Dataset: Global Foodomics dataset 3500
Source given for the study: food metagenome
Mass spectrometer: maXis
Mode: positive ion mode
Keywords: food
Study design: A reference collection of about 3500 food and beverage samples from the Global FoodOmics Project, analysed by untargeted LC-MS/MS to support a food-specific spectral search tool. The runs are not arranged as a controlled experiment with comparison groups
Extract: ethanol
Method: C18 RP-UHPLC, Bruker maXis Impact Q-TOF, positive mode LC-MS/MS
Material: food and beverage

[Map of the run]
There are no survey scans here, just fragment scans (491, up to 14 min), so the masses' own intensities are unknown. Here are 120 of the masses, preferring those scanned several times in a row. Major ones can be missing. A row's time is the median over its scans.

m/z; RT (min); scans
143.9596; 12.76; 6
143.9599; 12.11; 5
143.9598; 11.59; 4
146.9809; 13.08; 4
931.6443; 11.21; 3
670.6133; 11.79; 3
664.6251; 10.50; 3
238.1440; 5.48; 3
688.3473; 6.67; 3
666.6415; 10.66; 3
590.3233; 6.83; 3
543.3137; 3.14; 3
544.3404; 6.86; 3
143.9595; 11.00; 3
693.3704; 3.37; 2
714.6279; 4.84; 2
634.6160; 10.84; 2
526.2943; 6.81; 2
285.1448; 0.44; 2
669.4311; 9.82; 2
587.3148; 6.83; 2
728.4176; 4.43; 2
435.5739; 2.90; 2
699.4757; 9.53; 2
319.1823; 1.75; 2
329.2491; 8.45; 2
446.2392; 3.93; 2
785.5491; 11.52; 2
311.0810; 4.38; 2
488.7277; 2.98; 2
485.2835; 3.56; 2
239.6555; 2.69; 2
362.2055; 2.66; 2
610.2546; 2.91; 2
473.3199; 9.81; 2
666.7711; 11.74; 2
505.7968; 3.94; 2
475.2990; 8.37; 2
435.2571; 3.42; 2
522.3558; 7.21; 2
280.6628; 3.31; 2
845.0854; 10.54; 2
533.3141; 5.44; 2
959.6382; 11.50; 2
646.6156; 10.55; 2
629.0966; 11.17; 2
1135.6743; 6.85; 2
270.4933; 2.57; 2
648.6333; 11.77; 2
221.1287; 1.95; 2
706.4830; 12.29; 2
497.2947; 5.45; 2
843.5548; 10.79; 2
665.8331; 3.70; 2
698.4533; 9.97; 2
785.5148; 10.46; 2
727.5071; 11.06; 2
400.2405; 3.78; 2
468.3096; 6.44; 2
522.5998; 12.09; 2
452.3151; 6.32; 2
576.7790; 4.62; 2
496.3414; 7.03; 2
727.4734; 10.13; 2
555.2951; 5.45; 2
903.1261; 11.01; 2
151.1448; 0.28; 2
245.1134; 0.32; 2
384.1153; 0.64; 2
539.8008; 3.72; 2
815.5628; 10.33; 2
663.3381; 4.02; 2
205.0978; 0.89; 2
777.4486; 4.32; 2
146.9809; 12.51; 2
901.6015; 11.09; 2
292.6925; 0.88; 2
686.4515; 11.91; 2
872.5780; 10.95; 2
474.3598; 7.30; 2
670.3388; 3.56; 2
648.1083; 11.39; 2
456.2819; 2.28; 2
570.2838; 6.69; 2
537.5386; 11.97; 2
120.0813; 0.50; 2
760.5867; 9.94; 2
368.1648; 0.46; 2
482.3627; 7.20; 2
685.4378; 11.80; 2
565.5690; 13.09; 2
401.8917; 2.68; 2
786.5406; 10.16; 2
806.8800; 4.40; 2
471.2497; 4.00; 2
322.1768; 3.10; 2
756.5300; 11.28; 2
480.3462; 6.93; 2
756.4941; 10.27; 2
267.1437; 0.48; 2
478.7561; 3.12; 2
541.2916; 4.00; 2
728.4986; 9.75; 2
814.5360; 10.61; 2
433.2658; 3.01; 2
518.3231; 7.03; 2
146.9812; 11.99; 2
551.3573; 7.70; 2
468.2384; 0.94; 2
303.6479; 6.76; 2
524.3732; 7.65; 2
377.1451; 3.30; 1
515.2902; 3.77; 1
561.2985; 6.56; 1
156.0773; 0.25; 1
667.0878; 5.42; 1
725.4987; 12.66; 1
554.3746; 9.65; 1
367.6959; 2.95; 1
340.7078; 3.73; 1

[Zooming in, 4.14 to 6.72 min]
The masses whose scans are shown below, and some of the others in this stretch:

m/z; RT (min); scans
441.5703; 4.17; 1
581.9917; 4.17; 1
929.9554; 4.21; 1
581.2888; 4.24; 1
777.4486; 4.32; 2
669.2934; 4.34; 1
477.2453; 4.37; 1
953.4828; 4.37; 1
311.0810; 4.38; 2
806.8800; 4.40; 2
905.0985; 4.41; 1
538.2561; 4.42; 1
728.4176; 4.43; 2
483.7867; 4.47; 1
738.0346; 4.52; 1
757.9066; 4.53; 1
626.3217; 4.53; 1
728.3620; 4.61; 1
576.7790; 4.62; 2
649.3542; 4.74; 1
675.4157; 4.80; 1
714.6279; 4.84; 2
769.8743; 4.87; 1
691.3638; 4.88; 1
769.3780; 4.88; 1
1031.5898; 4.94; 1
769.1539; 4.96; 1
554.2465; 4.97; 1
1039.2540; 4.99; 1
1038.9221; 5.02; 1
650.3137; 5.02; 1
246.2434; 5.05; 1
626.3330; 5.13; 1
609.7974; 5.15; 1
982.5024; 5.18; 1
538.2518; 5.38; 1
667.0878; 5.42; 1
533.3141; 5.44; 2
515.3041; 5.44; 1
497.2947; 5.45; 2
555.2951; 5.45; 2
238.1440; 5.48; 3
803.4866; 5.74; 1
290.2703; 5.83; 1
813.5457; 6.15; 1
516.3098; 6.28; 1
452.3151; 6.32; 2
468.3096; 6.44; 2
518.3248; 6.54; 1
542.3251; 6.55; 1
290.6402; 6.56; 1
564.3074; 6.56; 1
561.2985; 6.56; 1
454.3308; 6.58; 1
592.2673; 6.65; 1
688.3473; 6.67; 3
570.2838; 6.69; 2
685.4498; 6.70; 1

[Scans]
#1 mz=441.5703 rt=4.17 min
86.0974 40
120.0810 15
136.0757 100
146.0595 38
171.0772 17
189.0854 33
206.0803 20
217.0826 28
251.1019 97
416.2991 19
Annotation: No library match. No confident formula. Small ions: 86.0974 C5H12N+. Possible markers: 86.0974 (leucine or isoleucine immonium).

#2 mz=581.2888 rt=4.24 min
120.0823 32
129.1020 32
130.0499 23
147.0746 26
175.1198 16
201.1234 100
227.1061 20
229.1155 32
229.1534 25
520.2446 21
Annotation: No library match. No confident formula. Small ions: 120.0823 C8H10N+. Possible markers: 120.0823 (phenylalanine immonium).

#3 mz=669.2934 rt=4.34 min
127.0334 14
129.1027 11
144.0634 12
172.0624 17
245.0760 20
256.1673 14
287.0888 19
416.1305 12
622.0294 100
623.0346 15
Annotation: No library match. No confident formula.

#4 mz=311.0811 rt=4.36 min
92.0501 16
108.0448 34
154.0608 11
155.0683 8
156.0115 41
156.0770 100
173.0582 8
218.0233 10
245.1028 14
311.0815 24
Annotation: Likely Sulfadimethoxine, COc1cc(NS(=O)(=O)c2ccc(N)cc2)nc(OC)n1 (C12H14N4O4S, [M+H]+). (p = 0.79).
Annotated peaks: 92.0501 C6H6N+ | 108.0448 C6H6NO+ | 154.0608 C6H8N3O2+ (C6H7NO2S lost) | 156.0115 C6H6NO2S+ (C6H9N3O2 lost) | 156.0770 C6H10N3O2+ (C6H5NO2S lost) | 173.0582 C6H9N2O4+ (C6H6N2S lost) | 218.0233 C6H8N3O4S+ (C6H7N lost) | 245.1028 C12H13N4O2+ (H2O2S lost) | 311.0815 C12H15N4O4S+ (precursor)
Possible structures for C12H14N4O4S [M+H]+ (probability): Sulfadimethoxine, COc1cc(NS(=O)(=O)c2ccc(N)cc2)nc(OC)n1: 0.79 | sulphamoprine, COc1cc(OC)nc(NS(=O)(=O)c2ccc(N)cc2)n1: 0.09 | Sulfadoxine, COc1ncnc(NS(=O)(=O)c2ccc(N)cc2)c1OC: 0.05 | other: 0.07

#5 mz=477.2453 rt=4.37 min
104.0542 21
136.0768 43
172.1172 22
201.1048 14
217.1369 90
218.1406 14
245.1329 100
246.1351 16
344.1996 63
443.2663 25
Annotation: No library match. No confident formula.

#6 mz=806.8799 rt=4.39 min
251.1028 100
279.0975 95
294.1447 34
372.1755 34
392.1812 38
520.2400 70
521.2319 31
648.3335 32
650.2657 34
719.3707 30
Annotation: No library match. No confident formula.

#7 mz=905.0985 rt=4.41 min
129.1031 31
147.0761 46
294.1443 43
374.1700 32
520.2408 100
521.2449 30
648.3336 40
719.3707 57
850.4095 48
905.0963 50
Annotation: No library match. No confident formula. Small ions: 147.0761 C5H11N2O3+.

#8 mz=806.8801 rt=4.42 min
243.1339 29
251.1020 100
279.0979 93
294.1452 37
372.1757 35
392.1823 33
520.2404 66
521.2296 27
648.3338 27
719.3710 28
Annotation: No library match. No confident formula.

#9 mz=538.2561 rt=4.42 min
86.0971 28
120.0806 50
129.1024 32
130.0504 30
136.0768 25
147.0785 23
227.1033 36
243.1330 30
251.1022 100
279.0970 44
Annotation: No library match. No confident formula. Small ions: 130.0504 C5H8NO3+, 86.0971 C5H12N+. Possible markers: 86.0971 (leucine or isoleucine immonium).

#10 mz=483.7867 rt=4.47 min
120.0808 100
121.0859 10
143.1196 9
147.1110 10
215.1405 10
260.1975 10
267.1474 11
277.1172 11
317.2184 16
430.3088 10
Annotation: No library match. No confident formula. Small ions: 143.1196 C7H15N2O+.

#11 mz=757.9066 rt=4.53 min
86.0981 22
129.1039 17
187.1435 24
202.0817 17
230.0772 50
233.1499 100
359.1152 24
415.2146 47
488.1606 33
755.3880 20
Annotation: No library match. No confident formula. Small ions: 129.1039 C6H13N2O+, 86.0981 C5H12N+.

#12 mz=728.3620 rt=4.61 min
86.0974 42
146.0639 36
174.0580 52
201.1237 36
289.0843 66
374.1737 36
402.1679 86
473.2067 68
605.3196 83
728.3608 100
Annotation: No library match. No confident formula. Small ions: 86.0974 C5H12N+. Possible markers: 86.0974 (leucine or isoleucine immonium).

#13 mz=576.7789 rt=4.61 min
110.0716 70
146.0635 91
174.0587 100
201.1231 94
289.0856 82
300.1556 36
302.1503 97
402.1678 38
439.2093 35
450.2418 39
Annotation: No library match. No confident formula.

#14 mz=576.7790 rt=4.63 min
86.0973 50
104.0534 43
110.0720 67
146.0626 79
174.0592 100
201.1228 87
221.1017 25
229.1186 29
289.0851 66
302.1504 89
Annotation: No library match. No confident formula. Small ions: 86.0973 C5H12N+. Possible markers: 86.0973 (leucine or isoleucine immonium).

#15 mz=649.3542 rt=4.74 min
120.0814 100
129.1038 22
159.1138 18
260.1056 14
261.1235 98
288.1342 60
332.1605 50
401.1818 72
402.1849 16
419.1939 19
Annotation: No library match. No confident formula. Small ions: 120.0814 C8H10N+. Possible markers: 120.0814 (phenylalanine immonium).

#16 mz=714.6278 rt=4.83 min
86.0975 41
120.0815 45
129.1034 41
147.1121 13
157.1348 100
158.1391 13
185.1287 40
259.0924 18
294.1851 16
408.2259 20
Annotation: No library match. No confident formula. Small ions: 120.0815 C8H10N+, 86.0975 C5H12N+. Possible markers: 120.0815 (phenylalanine immonium), 86.0975 (leucine or isoleucine immonium).

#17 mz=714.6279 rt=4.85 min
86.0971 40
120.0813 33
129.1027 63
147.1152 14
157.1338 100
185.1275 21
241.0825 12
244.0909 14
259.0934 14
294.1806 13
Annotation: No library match. No confident formula. Small ions: 120.0813 C8H10N+, 86.0971 C5H12N+. Possible markers: 120.0813 (phenylalanine immonium), 86.0971 (leucine or isoleucine immonium).

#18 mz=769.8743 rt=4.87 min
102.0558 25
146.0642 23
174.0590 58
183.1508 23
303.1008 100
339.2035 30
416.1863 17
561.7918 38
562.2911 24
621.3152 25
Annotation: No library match. No confident formula. Small ions: 102.0558 C4H8NO2+.

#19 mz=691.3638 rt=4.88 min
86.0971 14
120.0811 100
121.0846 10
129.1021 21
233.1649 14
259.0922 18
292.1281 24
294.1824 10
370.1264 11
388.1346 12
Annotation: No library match. No confident formula. Small ions: 86.0971 C5H12N+.

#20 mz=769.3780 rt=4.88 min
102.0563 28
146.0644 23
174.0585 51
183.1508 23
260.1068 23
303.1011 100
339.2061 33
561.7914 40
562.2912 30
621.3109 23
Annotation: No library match. No confident formula. Small ions: 102.0563 C4H8NO2+.

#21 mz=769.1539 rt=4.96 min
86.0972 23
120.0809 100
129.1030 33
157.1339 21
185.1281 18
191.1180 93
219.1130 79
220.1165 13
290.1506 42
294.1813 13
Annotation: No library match. No confident formula. Small ions: 86.0972 C5H12N+. Possible markers: 86.0972 (leucine or isoleucine immonium).

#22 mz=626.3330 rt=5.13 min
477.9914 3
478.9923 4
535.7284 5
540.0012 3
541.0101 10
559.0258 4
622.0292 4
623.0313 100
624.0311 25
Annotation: Tentative composition C31H44N7O7+. Some main peaks are unassigned, so the spectrum may be mixed.

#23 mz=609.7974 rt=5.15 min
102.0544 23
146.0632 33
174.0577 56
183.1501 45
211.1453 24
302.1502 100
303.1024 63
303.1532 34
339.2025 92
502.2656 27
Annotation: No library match. No confident formula. Small ions: 102.0544 C4H8NO2+.

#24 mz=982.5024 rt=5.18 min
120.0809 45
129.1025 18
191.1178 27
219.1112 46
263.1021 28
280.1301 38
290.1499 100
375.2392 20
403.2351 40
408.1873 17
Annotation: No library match. No confident formula.

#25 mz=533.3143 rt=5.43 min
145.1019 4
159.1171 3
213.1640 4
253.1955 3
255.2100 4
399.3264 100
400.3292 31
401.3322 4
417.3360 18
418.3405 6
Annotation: Ion formula C27H49O8S+; adduct and structure open.

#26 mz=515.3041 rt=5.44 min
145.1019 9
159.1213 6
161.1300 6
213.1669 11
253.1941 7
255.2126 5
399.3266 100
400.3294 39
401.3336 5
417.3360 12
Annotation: Tentative composition C27H47O7S+. This ion alone may not settle the call.

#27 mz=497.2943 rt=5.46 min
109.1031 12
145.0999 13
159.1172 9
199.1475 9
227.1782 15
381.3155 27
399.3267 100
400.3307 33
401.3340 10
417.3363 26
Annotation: Tentatively CC(CCCC(C)(O)COS(=O)(=O)O)C1CCC2C3C(O)CC4CC(O)CCC4(C)C3CC(O)C12C or a related isomer (C27H48O8S, [M+H-2H2O]+). (p = 0.57).
Annotated peaks: 109.1031 C8H13+ | 159.1172 C12H15+ | 399.3267 C27H43O2+ (H2O4S lost) | 417.3363 C27H45O3+ (SO3 lost)

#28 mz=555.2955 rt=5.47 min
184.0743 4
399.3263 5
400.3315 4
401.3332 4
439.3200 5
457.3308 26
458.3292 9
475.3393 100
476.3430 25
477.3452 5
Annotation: Likely formula C27H48O8S ([M+Na]+, ion C27H48NaO8S+). (p = 1.00).
Annotated peaks: 399.3263 C25H44NaO2+ (C2H4O6S lost) | 457.3308 C27H46NaO4+ (H2O4S lost) | 475.3393 C27H48NaO5+ (SO3 lost)

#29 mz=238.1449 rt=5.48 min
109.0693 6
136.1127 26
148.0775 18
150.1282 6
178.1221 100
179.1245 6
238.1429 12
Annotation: Ion formula C13H20NO3+; adduct and structure open. A better scan would help confirm this.

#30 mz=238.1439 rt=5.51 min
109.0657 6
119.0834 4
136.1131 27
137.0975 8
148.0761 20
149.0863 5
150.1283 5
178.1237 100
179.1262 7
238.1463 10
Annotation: Likely formula C13H19NO3 ([M+H]+, ion C13H20NO3+). (p = 0.86).
Annotated peaks: 109.0657 C7H9O+ (C6H11NO2 lost) | 136.1131 C9H14N+ (C4H6O3 lost) | 137.0975 C9H13O+ (C4H7NO2 lost) | 148.0761 C9H10NO+ (C4H10O2 lost) | 150.1283 C10H16N+ (C3H4O3 lost) | 178.1237 C11H16NO+ (C2H4O2 lost) | 238.1463 C13H20NO3+ (precursor)

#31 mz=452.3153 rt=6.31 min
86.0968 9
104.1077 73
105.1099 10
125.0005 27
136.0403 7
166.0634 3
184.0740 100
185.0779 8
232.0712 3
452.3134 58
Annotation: Tentatively the lipid LPC O-14:1 (C22H46NO6P, [M+H]+). (p = 0.57).
Annotated peaks: 86.0968 C5H12N+ | 104.1077 C5H14NO+ | 125.0005 C2H6O4P+ | 136.0403 C7H6NO2+ | 184.0740 C5H15NO4P+ | 452.3134 C22H47NO6P+ (precursor)

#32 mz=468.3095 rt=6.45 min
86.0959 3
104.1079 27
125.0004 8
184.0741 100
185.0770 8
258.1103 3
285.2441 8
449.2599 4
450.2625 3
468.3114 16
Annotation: [M+H]+ of LPC 14:0, C22H46NO7P (rule-based lipid annotation).
Annotated peaks: 104.1079 C5H14NO+ | 125.0004 C2H6O4P+ | 184.0741 C5H15NO4P+ | 285.2441 C17H33O3+ (C5H14NO4P lost) | 468.3114 C22H47NO7P+ (precursor)

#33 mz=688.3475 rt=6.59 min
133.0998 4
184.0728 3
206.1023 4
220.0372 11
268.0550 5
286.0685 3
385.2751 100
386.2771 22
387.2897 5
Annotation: Tentative composition C33H55NO12P+. (p = 0.66).
Annotated peaks: 206.1023 C8H16NO5+ | 220.0372 C7H11NO5P+ | 387.2897 C25H39O3+
Possible structures for C33H54NO12P [M+H]+ (probability): CCC=CCC=CCC=CCC=CCC=CCC=CCCC(=O)OC(CO)COP(=O)(O)OCCNCC1(O)OCC(O)C(O)C1O: 0.33 | CCC=CCC=CCC=CCC=CCC=CCC=CCCC(=O)OCC(O)COP(=O)(O)OCCNCC1(O)OCC(O)C(O)C1O: 0.14 | other: 0.53

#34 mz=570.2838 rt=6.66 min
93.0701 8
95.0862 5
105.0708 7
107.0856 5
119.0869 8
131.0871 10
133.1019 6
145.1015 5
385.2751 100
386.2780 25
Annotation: LPS 22:6, C28H44NO9P, [M+H]+ (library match).
Annotated peaks: 93.0701 C7H9+ | 95.0862 C7H11+ | 105.0708 C8H9+ | 107.0856 C8H11+ | 119.0869 C9H11+ | 131.0871 C10H11+ | 133.1019 C10H13+ | 145.1015 C11H13+

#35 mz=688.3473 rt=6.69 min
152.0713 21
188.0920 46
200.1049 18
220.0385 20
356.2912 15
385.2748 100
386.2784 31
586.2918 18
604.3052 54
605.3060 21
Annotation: Tentatively CCC=CCC=CCC=CCC=CCC=CCC=CCCC(=O)OC(CO)COP(=O)(O)OCCNCC1(O)OCC(O)C(O)C1O or a related isomer (C33H54NO12P, [M+H]+). (p = 0.51).
Annotated peaks: 152.0713 C8H10NO2+ | 188.0920 C8H14NO4+ | 200.1049 C6H19NO4P+ | 220.0385 C7H11NO5P+ | 604.3052 C32H47NO8P+
Possible structures for C33H54NO12P [M+H]+ (probability): CCC=CCC=CCC=CCC=CCC=CCC=CCCC(=O)OC(CO)COP(=O)(O)OCCNCC1(O)OCC(O)C(O)C1O: 0.37 | CCC=CCC=CCC=CCC=CCC=CCC=CCCC(=O)OCC(O)COP(=O)(O)OCCNCC1(O)OCC(O)C(O)C1O: 0.33 | other: 0.30

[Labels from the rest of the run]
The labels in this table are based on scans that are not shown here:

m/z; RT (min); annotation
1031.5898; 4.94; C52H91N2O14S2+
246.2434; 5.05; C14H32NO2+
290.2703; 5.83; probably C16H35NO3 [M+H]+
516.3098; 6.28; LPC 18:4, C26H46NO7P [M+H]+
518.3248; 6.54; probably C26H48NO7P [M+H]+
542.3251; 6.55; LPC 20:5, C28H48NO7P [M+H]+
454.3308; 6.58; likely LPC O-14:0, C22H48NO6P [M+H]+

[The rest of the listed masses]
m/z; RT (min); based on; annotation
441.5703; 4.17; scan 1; not assigned
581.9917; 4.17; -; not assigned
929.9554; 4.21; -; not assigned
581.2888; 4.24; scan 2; not assigned
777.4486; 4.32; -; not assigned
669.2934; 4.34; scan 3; not assigned
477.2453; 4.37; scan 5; not assigned
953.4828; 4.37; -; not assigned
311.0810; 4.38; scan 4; likely Sulfadimethoxine, C12H14N4O4S [M+H]+, often an added standard
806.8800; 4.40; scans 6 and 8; not assigned
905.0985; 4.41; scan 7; not assigned
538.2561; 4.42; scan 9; not assigned
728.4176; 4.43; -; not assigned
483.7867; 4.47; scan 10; not assigned
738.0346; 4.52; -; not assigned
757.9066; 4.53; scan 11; not assigned
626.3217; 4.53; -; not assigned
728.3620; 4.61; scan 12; not assigned
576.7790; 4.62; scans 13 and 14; not assigned
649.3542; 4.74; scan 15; not assigned
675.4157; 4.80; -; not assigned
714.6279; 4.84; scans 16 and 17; not assigned
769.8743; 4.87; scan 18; not assigned
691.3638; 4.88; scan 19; not assigned
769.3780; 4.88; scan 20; not assigned
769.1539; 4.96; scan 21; not assigned
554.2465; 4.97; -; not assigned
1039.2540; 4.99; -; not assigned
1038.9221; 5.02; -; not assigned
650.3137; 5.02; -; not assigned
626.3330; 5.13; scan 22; tentatively C31H44N7O7+ (the spectrum may be mixed)
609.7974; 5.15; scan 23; not assigned
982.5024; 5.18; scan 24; not assigned
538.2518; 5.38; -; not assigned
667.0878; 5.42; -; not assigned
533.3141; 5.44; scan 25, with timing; probably [M+H]+ of the molecule that gives 497.2947 (C27H48O8S)
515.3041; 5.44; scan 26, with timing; probably [M+H-H2O]+ of the molecule that gives 497.2947 (C27H48O8S)
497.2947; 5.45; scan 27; tentatively CC(CCCC(C)(O)COS(=O)(=O)O)C1CCC2C3C(O)CC4CC(O)CCC4(C)C3CC(O)C12C or an isomer, C27H48O8S [M+H-2H2O]+
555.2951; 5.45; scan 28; probably C27H48O8S [M+Na]+
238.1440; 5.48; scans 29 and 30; probably C13H19NO3 [M+H]+
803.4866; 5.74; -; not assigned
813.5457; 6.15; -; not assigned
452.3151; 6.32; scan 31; tentatively LPC O-14:1, C22H46NO6P [M+H]+
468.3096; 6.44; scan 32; LPC 14:0, C22H46NO7P [M+H]+
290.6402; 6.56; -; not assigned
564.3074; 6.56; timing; probably [M+Na]+ of the molecule that gives 542.3251 (LPC 20:5)
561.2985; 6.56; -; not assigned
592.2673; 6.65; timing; probably [M+Na]+ of the molecule that gives 570.2838 (putatively LPS 22:6)
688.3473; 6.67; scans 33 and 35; tentatively CCC=CCC=CCC=CCC=CCC=CCC=CCCC(=O)OC(CO)COP(=O)(O)OCCNCC1(O)OCC(O)C(O)C1O or an isomer, C33H54NO12P [M+H]+
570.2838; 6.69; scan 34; putatively LPS 22:6, C28H44NO9P [M+H]+
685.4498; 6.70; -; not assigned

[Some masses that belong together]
- At 5.45 min, 3 masses probably come from one molecule, tentatively CC(CCCC(C)(O)COS(=O)(=O)O)C1CCC2C3C(O)CC4CC(O)CCC4(C)C3CC(O)C12C or an isomer (C27H48O8S): 497.2947 [M+H-2H2O]+, 533.3141 [M+H]+ and 515.3041 [M+H-H2O]+.
- At 6.55 min, 2 masses probably come from one molecule, LPC 20:5 (C28H48NO7P): 542.3251 [M+H]+ and 564.3074 [M+Na]+.
- At 6.69 min, 2 masses probably come from one molecule, putatively LPS 22:6 (C28H44NO9P): 570.2838 [M+H]+ and 592.2673 [M+Na]+.